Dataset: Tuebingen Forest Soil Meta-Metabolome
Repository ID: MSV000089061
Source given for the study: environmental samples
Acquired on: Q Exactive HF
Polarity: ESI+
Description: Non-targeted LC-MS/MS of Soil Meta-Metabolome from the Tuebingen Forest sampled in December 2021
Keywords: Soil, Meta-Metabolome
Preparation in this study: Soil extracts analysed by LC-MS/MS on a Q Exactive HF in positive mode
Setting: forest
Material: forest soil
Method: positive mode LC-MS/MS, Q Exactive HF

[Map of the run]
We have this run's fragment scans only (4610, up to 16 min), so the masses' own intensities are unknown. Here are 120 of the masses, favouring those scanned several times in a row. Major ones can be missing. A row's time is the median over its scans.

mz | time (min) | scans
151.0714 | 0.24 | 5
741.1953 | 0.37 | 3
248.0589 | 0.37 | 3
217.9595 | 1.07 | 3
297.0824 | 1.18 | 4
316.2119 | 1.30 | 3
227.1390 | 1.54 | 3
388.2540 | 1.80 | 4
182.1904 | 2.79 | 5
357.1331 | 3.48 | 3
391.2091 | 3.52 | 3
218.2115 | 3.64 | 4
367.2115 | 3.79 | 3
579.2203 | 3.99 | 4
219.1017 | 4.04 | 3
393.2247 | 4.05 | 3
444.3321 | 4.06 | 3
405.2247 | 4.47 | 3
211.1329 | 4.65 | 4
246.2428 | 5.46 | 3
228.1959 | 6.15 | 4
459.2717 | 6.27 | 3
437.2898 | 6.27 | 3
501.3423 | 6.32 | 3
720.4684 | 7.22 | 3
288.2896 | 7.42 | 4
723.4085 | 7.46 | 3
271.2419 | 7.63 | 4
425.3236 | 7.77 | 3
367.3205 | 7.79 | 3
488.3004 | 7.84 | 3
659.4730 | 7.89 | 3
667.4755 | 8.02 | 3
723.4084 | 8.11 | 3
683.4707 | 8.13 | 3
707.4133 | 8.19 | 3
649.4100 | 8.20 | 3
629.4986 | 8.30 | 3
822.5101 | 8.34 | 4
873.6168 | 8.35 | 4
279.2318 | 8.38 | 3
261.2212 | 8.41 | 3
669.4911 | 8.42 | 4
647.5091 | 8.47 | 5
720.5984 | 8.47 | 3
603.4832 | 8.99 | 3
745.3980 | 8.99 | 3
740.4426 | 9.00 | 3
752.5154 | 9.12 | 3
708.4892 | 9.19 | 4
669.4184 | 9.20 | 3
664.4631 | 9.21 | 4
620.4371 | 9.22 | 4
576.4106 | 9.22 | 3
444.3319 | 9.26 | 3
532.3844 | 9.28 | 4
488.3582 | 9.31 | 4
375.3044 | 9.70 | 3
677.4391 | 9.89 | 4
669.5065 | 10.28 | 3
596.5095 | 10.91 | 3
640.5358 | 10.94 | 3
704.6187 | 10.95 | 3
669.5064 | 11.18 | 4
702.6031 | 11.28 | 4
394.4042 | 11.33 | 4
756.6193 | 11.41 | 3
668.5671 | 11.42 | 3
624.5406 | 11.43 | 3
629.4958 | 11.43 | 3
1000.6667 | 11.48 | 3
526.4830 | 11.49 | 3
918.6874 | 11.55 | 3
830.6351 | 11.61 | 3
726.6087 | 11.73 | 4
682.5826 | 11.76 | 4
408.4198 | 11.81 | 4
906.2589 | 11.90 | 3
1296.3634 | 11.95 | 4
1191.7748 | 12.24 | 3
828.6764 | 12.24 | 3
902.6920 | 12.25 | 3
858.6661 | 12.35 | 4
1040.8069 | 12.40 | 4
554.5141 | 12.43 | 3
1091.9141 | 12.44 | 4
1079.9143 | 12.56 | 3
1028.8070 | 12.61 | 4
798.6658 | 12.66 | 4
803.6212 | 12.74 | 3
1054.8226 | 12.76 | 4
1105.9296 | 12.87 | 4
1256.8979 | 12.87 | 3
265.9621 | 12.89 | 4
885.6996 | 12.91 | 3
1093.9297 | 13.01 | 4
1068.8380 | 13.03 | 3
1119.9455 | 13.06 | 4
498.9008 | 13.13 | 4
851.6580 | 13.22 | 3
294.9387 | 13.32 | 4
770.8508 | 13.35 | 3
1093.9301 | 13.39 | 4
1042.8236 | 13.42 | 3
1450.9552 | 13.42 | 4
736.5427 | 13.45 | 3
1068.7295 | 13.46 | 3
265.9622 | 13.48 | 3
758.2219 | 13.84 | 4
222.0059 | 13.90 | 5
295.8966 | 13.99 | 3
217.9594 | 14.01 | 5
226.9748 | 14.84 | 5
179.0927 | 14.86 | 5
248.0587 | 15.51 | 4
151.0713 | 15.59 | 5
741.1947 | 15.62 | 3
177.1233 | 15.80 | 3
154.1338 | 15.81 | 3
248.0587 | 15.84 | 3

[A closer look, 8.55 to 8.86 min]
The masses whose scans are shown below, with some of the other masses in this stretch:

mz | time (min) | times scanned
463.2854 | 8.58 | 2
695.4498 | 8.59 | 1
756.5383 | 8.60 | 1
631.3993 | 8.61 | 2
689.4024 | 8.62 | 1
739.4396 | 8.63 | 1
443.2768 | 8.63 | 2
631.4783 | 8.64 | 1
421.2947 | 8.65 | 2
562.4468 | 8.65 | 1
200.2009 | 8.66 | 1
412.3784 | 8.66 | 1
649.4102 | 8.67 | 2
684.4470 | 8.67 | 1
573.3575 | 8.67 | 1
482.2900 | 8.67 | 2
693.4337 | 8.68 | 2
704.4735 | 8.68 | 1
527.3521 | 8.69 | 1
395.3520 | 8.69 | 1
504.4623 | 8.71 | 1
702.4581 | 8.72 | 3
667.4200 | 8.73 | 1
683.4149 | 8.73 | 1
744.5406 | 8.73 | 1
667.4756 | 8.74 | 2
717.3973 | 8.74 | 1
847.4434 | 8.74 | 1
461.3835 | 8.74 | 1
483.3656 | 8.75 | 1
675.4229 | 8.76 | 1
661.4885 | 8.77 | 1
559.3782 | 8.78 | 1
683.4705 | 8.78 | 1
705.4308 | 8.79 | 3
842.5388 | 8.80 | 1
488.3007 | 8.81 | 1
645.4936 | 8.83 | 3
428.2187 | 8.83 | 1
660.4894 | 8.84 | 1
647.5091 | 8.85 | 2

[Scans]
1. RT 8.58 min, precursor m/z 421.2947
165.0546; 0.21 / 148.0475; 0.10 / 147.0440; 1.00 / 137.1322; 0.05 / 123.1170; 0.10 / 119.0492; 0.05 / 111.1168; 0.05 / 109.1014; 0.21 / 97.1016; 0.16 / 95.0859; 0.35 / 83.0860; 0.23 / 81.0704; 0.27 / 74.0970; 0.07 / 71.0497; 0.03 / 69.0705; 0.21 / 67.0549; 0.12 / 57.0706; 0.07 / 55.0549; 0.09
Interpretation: Tentatively O=C(C=Cc1ccc(O)cc1)OC(CCCCCCO)CCCCCCCCCO or a related isomer (C25H40O5, [M+H]+).
Ranked candidates for C25H40O5 [M+H]+:
  O=C(C=Cc1ccc(O)cc1)OC(CCCCCCO)CCCCCCCCCO, p=32%
  something else, p=68%
Assigned peaks:
  55.0549: C4H7+
  57.0706: C4H9+
  67.0549: C5H7+
  69.0705: C5H9+
  81.0704: C6H9+
  83.0860: C6H11+
  95.0859: C7H11+
  97.1016: C7H13+
  109.1014: C8H13+
  111.1168: C8H15+
  119.0492: C8H7O+
  137.1322: C10H17+
  147.0440: C9H7O2+
  165.0546: C9H9O3+

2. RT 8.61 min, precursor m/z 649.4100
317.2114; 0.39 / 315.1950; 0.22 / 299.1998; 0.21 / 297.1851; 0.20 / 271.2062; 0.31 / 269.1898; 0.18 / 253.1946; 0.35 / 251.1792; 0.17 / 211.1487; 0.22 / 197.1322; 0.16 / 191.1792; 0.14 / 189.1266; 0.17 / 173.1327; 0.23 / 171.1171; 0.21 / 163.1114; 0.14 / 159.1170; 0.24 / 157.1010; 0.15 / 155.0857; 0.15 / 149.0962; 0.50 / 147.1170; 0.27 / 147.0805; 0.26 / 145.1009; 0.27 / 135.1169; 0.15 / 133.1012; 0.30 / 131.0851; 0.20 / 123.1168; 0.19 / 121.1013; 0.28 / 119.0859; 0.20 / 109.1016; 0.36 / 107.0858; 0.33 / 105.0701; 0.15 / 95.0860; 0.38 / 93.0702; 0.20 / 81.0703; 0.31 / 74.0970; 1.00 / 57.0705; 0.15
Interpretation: By mass alone: 173.1327 C13H17+, 171.1171 C13H15+, 157.1010 C12H13+, 155.0857 C12H11+, 149.0962 C10H13O+, 119.0859 C9H11+, 109.1016 C8H13+, 107.0858 C8H11+, 105.0701 C8H9+, 95.0860 C7H11+, 93.0702 C7H9+, 81.0703 C6H9+. No formula scored well. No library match.

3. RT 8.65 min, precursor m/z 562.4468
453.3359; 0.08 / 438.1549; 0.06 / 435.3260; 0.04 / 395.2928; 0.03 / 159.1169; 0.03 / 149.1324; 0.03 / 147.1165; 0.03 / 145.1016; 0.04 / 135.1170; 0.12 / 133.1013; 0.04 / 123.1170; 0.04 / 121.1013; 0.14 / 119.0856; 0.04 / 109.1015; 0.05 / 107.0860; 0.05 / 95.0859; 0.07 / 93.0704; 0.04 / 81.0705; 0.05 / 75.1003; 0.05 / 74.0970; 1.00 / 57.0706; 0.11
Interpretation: By mass alone: 107.0860 C8H11+, 95.0859 C7H11+. No formula scored well. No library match.

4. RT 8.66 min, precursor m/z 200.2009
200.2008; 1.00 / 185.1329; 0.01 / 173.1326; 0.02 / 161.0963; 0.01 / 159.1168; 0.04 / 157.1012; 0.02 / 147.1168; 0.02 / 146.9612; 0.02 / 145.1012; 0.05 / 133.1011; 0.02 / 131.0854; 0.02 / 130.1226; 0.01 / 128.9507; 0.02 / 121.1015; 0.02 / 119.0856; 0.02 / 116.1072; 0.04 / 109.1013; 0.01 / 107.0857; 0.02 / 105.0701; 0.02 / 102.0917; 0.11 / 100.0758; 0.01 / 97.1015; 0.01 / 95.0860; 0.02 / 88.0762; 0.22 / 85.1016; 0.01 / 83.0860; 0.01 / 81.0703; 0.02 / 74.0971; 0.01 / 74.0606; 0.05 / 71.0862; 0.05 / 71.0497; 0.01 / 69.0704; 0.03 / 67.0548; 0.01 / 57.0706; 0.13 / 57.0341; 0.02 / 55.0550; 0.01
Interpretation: Likely Dodecanamide, CCCCCCCCCCCC(N)=O or a close isomer (C12H25NO, [M+H]+).
Assigned peaks:
  55.0550: C4H7+
  57.0341: C3H5O+
  57.0706: C4H9+
  67.0548: C5H7+
  69.0704: C5H9+
  71.0497: C4H7O+
  71.0862: C5H11+
  74.0606: C3H8NO+
  74.0971: C4H12N+
  81.0703: C6H9+
  83.0860: C6H11+
  85.1016: C6H13+
  88.0762: C4H10NO+
  95.0860: C7H11+
  97.1015: C7H13+
  100.0758: C5H10NO+
  102.0917: C5H12NO+
  107.0857: C8H11+
  109.1013: C8H13+
  116.1072: C6H14NO+
  130.1226: C7H16NO+
  200.2008: C12H26NO+ (precursor)

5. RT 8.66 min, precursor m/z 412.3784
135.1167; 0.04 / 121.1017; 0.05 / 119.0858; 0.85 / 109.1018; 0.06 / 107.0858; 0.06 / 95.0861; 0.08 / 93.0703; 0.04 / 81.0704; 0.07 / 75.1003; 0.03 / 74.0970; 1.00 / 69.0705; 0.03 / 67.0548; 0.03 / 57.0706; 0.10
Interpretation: Ion formula probably C25H50NO3+.
Assigned peaks:
  57.0706: C4H9+
  74.0970: C4H12N+
  81.0704: C6H9+
  95.0861: C7H11+
  107.0858: C8H11+
  109.1018: C8H13+
  119.0858: C9H11+

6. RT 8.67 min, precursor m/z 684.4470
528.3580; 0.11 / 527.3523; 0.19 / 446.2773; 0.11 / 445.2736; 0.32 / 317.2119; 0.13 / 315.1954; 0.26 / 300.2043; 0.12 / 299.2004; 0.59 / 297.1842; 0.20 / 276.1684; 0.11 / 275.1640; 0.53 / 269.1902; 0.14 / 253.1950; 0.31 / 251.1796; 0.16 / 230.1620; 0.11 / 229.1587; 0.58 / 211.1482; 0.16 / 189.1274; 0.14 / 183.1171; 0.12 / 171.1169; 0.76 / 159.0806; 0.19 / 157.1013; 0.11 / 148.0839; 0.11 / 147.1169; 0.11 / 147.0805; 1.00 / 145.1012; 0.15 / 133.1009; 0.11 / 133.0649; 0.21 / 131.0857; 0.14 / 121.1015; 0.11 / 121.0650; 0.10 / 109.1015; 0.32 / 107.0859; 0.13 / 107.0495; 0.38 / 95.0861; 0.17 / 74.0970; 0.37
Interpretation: Ion formula probably C40H62NO8+.
Assigned peaks:
  74.0970: C4H12N+
  95.0861: C7H11+
  107.0495: C7H7O+
  107.0859: C8H11+
  109.1015: C8H13+
  121.0650: C8H9O+
  131.0857: C10H11+
  133.0649: C9H9O+
  147.0805: C10H11O+
  157.1013: C12H13+
  159.0806: C11H11O+
  171.1169: C13H15+
  183.1171: C14H15+
  189.1274: C13H17O+
  211.1482: C16H19+
  229.1587: C16H21O+
  251.1796: C19H23+
  253.1950: C19H25+
  269.1902: C19H25O+
  275.1640: C17H23O3+
  299.2004: C20H27O2+
  315.1954: C20H27O3+
  317.2119: C20H29O3+

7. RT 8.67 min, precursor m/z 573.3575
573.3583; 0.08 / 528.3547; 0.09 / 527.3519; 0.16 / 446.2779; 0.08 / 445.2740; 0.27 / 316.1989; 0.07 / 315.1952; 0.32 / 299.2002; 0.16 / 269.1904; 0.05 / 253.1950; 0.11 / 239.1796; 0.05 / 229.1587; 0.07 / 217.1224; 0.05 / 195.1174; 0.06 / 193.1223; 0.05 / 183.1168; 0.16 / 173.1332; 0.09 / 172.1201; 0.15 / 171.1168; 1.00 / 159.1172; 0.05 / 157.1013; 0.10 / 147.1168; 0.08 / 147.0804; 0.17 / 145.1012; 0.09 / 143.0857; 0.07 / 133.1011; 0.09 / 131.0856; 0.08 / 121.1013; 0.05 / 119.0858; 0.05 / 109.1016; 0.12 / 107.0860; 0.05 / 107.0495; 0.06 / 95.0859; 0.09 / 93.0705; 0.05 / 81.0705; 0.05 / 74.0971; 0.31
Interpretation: Losses from the precursor: CH2O2 to 527.3519. By mass alone: 171.1168 C13H15+, 157.1013 C12H13+, 143.0857 C11H11+, 131.0856 C10H11+, 109.1016 C8H13+, 107.0495 C7H7O+, 95.0859 C7H11+. No formula scored well. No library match.

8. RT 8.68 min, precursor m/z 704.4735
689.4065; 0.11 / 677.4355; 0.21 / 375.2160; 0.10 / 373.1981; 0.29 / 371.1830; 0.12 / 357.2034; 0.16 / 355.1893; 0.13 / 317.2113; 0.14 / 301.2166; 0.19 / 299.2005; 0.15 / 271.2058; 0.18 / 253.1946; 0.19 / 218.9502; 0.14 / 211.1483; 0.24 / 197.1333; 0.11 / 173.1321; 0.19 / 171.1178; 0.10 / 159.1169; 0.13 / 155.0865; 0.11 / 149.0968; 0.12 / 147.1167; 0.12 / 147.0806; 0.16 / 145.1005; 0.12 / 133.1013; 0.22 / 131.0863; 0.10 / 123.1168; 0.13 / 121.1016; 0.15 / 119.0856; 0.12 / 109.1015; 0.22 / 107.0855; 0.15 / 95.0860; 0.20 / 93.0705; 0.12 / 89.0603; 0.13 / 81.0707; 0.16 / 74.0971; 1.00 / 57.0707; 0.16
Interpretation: By mass alone: 119.0856 C9H11+, 109.1015 C8H13+, 107.0855 C8H11+, 95.0860 C7H11+. No formula scored well. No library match.

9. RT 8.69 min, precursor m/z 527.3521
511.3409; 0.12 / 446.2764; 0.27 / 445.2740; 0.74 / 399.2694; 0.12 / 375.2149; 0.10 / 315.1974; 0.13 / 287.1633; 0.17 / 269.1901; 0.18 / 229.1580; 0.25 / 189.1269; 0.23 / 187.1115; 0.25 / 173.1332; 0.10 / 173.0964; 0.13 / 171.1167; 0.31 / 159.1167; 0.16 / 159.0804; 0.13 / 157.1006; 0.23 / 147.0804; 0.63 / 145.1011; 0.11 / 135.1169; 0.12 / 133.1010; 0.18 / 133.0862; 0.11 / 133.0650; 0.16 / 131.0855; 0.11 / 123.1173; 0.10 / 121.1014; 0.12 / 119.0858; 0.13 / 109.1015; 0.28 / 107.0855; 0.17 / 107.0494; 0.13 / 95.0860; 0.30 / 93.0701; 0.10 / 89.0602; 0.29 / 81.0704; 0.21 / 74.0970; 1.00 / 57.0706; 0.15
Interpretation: By mass alone: 171.1167 C13H15+, 131.0855 C10H11+, 119.0858 C9H11+, 109.1015 C8H13+, 107.0855 C8H11+, 107.0494 C7H7O+, 95.0860 C7H11+, 93.0701 C7H9+, 89.0602 C4H9O2+, 81.0704 C6H9+, 74.0970 C4H12N+. Commonly read as 89.0602 (polyethylene glycol unit), though other structures fit. No formula scored well. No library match.

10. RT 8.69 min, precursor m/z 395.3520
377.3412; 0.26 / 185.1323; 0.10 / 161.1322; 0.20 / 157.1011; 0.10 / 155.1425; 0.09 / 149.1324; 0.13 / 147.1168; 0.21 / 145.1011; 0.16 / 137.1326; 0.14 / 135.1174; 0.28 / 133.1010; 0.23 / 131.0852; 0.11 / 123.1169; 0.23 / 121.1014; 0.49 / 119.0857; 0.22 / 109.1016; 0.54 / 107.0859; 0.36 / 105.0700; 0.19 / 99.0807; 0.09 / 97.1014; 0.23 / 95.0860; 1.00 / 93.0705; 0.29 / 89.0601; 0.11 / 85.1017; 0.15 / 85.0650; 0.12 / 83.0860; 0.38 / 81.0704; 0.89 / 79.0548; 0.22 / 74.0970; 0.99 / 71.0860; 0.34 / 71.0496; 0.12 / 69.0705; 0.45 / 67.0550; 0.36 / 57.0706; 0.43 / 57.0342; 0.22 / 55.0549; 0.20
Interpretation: Ion formula C25H47O3+; adduct and structure open. Class: Fatty Acyls.
Assigned peaks:
  55.0549: C4H7+
  57.0342: C3H5O+
  57.0706: C4H9+
  67.0550: C5H7+
  69.0705: C5H9+
  71.0496: C4H7O+
  71.0860: C5H11+
  79.0548: C6H7+
  81.0704: C6H9+
  83.0860: C6H11+
  85.0650: C5H9O+
  85.1017: C6H13+
  93.0705: C7H9+
  95.0860: C7H11+
  97.1014: C7H13+
  99.0807: C6H11O+
  105.0700: C8H9+
  107.0859: C8H11+
  109.1016: C8H13+
  119.0857: C9H11+
  131.0852: C10H11+
  137.1326: C10H17+
  149.1324: C11H17+
  155.1425: C10H19O+
  157.1011: C12H13+
  161.1322: C12H17+
  185.1323: C14H17+
  377.3412: C25H45O2+

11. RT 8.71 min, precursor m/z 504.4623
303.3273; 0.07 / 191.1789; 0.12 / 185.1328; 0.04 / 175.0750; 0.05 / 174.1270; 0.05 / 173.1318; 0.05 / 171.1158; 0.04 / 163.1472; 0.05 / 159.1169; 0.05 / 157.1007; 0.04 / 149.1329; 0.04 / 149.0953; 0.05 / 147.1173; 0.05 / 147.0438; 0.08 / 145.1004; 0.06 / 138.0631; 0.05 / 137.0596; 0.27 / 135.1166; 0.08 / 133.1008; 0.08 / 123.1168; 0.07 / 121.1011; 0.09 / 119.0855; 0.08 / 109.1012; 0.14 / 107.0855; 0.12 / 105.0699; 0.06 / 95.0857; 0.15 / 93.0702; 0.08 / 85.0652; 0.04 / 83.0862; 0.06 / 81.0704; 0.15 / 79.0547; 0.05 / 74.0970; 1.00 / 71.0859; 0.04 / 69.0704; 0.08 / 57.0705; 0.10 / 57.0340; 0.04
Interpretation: By mass alone: 119.0855 C9H11+, 109.1012 C8H13+, 107.0855 C8H11+, 105.0699 C8H9+, 95.0857 C7H11+, 93.0702 C7H9+, 81.0704 C6H9+, 69.0704 C5H9+. No formula scored well. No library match.

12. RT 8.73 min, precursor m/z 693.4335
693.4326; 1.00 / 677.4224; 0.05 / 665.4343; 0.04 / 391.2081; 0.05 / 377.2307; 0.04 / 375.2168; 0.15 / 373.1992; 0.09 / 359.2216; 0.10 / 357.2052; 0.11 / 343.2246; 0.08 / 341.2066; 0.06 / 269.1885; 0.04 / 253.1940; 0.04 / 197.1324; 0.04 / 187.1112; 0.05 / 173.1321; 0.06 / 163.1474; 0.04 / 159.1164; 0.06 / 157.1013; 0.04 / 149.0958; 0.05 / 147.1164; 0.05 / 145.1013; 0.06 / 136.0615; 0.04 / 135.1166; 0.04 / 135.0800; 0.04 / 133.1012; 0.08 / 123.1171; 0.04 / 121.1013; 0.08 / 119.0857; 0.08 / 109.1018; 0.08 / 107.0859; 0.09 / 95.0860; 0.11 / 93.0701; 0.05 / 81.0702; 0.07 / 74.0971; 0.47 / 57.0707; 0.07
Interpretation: By mass alone: 157.1013 C12H13+, 136.0615 C5H6N5+, 119.0857 C9H11+, 107.0859 C8H11+, 95.0860 C7H11+, 93.0701 C7H9+, 81.0702 C6H9+. No formula scored well. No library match.

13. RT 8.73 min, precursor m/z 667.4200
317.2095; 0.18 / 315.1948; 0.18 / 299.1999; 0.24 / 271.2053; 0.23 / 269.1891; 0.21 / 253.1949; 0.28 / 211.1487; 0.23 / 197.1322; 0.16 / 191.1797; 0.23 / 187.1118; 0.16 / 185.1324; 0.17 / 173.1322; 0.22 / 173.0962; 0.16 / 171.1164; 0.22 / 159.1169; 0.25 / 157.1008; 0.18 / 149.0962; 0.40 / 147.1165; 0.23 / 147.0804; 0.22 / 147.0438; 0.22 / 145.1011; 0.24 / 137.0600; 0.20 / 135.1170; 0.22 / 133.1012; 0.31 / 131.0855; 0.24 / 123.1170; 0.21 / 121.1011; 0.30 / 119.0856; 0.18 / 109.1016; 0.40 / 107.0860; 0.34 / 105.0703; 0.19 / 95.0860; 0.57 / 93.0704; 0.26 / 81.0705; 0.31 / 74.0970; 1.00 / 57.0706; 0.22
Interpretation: Ion formula probably C40H59O8+. This ion alone may not settle the call.
Assigned peaks:
  57.0706: C4H9+
  81.0705: C6H9+
  93.0704: C7H9+
  95.0860: C7H11+
  105.0703: C8H9+
  107.0860: C8H11+
  109.1016: C8H13+
  119.0856: C9H11+
  131.0855: C10H11+
  137.0600: C8H9O2+
  147.0438: C9H7O2+
  147.0804: C10H11O+
  149.0962: C10H13O+
  157.1008: C12H13+
  171.1164: C13H15+
  173.0962: C12H13O+
  173.1322: C13H17+
  185.1324: C14H17+
  187.1118: C13H15O+
  191.1797: C14H23+
  197.1322: C15H17+
  211.1487: C16H19+
  253.1949: C19H25+
  271.2053: C19H27O+

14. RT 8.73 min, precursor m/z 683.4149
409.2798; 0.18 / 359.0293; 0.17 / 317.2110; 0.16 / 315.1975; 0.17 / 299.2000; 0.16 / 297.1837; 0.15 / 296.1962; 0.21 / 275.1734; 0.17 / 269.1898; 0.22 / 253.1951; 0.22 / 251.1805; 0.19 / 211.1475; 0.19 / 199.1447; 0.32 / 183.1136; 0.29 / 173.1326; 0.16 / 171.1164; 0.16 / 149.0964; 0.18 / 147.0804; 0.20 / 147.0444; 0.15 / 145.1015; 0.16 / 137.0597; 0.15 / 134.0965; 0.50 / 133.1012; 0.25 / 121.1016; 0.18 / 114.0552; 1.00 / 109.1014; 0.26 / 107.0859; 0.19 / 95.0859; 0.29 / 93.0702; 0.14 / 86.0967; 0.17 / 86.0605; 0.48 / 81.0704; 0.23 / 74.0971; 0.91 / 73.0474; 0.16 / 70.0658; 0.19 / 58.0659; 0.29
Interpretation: By mass alone: 173.1326 C13H17+, 149.0964 C10H13O+, 134.0965 C9H12N+, 114.0552 C5H8NO2+, 109.1014 C8H13+, 107.0859 C8H11+, 95.0859 C7H11+, 93.0702 C7H9+, 86.0967 C5H12N+, 86.0605 C4H8NO+, 81.0704 C6H9+. Commonly read as 86.0967 (leucine or isoleucine immonium), though other structures fit. No formula scored well. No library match.

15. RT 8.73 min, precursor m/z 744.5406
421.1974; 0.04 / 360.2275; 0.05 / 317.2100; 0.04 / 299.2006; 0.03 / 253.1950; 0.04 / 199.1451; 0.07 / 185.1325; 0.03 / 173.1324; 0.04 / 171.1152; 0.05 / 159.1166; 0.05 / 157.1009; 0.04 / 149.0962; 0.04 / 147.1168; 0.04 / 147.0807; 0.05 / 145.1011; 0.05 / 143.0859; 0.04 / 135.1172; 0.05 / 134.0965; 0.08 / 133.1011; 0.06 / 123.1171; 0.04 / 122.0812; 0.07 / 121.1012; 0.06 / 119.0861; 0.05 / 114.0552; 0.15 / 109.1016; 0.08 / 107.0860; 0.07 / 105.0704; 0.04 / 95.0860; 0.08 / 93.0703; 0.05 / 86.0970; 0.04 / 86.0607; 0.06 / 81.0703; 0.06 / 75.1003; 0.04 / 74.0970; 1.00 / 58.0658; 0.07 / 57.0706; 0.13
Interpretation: By mass alone: 134.0965 C9H12N+, 122.0812 C4H12NO3+, 114.0552 C5H8NO2+, 109.1016 C8H13+, 107.0860 C8H11+, 95.0860 C7H11+, 81.0703 C6H9+. No formula scored well. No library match.

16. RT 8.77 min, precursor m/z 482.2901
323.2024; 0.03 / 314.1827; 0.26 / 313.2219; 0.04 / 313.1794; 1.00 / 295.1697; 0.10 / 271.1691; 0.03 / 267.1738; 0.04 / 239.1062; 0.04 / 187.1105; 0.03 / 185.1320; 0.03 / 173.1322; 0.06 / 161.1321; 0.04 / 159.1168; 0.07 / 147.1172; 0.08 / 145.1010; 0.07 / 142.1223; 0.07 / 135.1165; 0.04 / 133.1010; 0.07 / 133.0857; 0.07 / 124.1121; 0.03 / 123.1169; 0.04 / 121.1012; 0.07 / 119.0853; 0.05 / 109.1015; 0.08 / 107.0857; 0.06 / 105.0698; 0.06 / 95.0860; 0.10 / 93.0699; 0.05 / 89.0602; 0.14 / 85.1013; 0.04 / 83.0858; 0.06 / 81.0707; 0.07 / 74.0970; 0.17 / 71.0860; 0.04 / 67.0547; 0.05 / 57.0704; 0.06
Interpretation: Ion formula probably C29H40NO5+. This ion alone may not settle the call.
Assigned peaks:
  57.0704: C4H9+
  67.0547: C5H7+
  71.0860: C5H11+
  74.0970: C4H12N+
  81.0707: C6H9+
  83.0858: C6H11+
  93.0699: C7H9+
  95.0860: C7H11+
  105.0698: C8H9+
  107.0857: C8H11+
  109.1015: C8H13+
  119.0853: C9H11+
  142.1223: C8H16NO+
  161.1321: C12H17+
  173.1322: C13H17+
  239.1062: C16H15O2+
  295.1697: C20H23O2+
  313.1794: C20H25O3+

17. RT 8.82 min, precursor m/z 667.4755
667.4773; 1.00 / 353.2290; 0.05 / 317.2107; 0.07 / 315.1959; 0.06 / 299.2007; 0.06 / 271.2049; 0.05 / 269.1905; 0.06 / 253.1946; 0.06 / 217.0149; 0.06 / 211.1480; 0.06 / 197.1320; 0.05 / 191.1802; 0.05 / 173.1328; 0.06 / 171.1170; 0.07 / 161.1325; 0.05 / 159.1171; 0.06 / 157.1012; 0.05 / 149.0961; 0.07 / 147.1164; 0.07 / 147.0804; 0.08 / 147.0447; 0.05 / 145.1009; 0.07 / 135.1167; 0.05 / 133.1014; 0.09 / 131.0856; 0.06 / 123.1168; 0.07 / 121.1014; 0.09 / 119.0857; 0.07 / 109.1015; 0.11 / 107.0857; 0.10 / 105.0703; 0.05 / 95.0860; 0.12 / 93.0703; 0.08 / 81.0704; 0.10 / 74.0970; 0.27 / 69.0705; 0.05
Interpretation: By mass alone: 173.1328 C13H17+, 171.1170 C13H15+, 161.1325 C12H17+, 157.1012 C12H13+, 149.0961 C10H13O+, 131.0856 C10H11+, 119.0857 C9H11+, 109.1015 C8H13+, 107.0857 C8H11+, 105.0703 C8H9+, 95.0860 C7H11+, 93.0703 C7H9+, 81.0704 C6H9+. No formula scored well. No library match.

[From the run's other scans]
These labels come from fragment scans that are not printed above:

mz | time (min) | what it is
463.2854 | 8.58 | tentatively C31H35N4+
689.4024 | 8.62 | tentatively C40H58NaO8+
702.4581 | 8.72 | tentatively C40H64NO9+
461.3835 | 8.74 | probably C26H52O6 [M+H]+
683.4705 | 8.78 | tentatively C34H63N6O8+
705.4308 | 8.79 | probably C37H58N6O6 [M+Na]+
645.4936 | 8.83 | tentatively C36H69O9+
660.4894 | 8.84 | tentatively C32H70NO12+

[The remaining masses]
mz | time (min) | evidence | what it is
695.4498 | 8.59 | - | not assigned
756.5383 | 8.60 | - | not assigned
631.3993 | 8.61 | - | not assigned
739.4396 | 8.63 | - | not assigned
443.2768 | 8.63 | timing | probably [M+Na]+ of the molecule that gives 421.2947 (tentatively O=C(C=Cc1ccc(O)cc1)OC(CCCCCCO)CCCCCCCCCO or an isomer)
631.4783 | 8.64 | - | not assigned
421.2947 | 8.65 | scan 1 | tentatively O=C(C=Cc1ccc(O)cc1)OC(CCCCCCO)CCCCCCCCCO or an isomer, C25H40O5 [M+H]+
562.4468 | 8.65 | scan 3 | not assigned
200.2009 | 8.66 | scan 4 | likely Dodecanamide or an isomer, C12H25NO [M+H]+, usually a lab contaminant
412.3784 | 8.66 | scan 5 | tentatively C25H50NO3+
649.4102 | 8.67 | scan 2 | not assigned
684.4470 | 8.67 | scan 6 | tentatively C40H62NO8+
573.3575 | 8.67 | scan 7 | not assigned
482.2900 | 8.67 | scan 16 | tentatively C29H40NO5+
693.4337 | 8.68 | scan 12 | not assigned
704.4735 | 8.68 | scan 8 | not assigned
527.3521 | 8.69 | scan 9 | not assigned
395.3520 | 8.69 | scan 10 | C25H47O3+
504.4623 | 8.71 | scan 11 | not assigned
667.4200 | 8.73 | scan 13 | tentatively C40H59O8+
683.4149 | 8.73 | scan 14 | not assigned
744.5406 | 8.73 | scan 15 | not assigned
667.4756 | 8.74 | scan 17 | not assigned
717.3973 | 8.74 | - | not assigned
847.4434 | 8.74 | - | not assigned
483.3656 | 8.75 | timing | probably [M+Na]+ of the molecule that gives 461.3835 (C26H52O6)
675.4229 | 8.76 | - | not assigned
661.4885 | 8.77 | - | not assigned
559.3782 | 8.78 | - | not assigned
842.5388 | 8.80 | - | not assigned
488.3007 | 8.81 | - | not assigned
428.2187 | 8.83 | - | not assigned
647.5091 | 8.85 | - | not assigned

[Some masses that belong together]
- At 8.65 min, 2 masses probably come from one molecule, tentatively O=C(C=Cc1ccc(O)cc1)OC(CCCCCCO)CCCCCCCCCO or an isomer (C25H40O5): 421.2947 [M+H]+ and 443.2768 [M+Na]+.
- At 8.74 min, 2 masses probably come from one molecule, C26H52O6: 461.3835 [M+H]+ and 483.3656 [M+Na]+.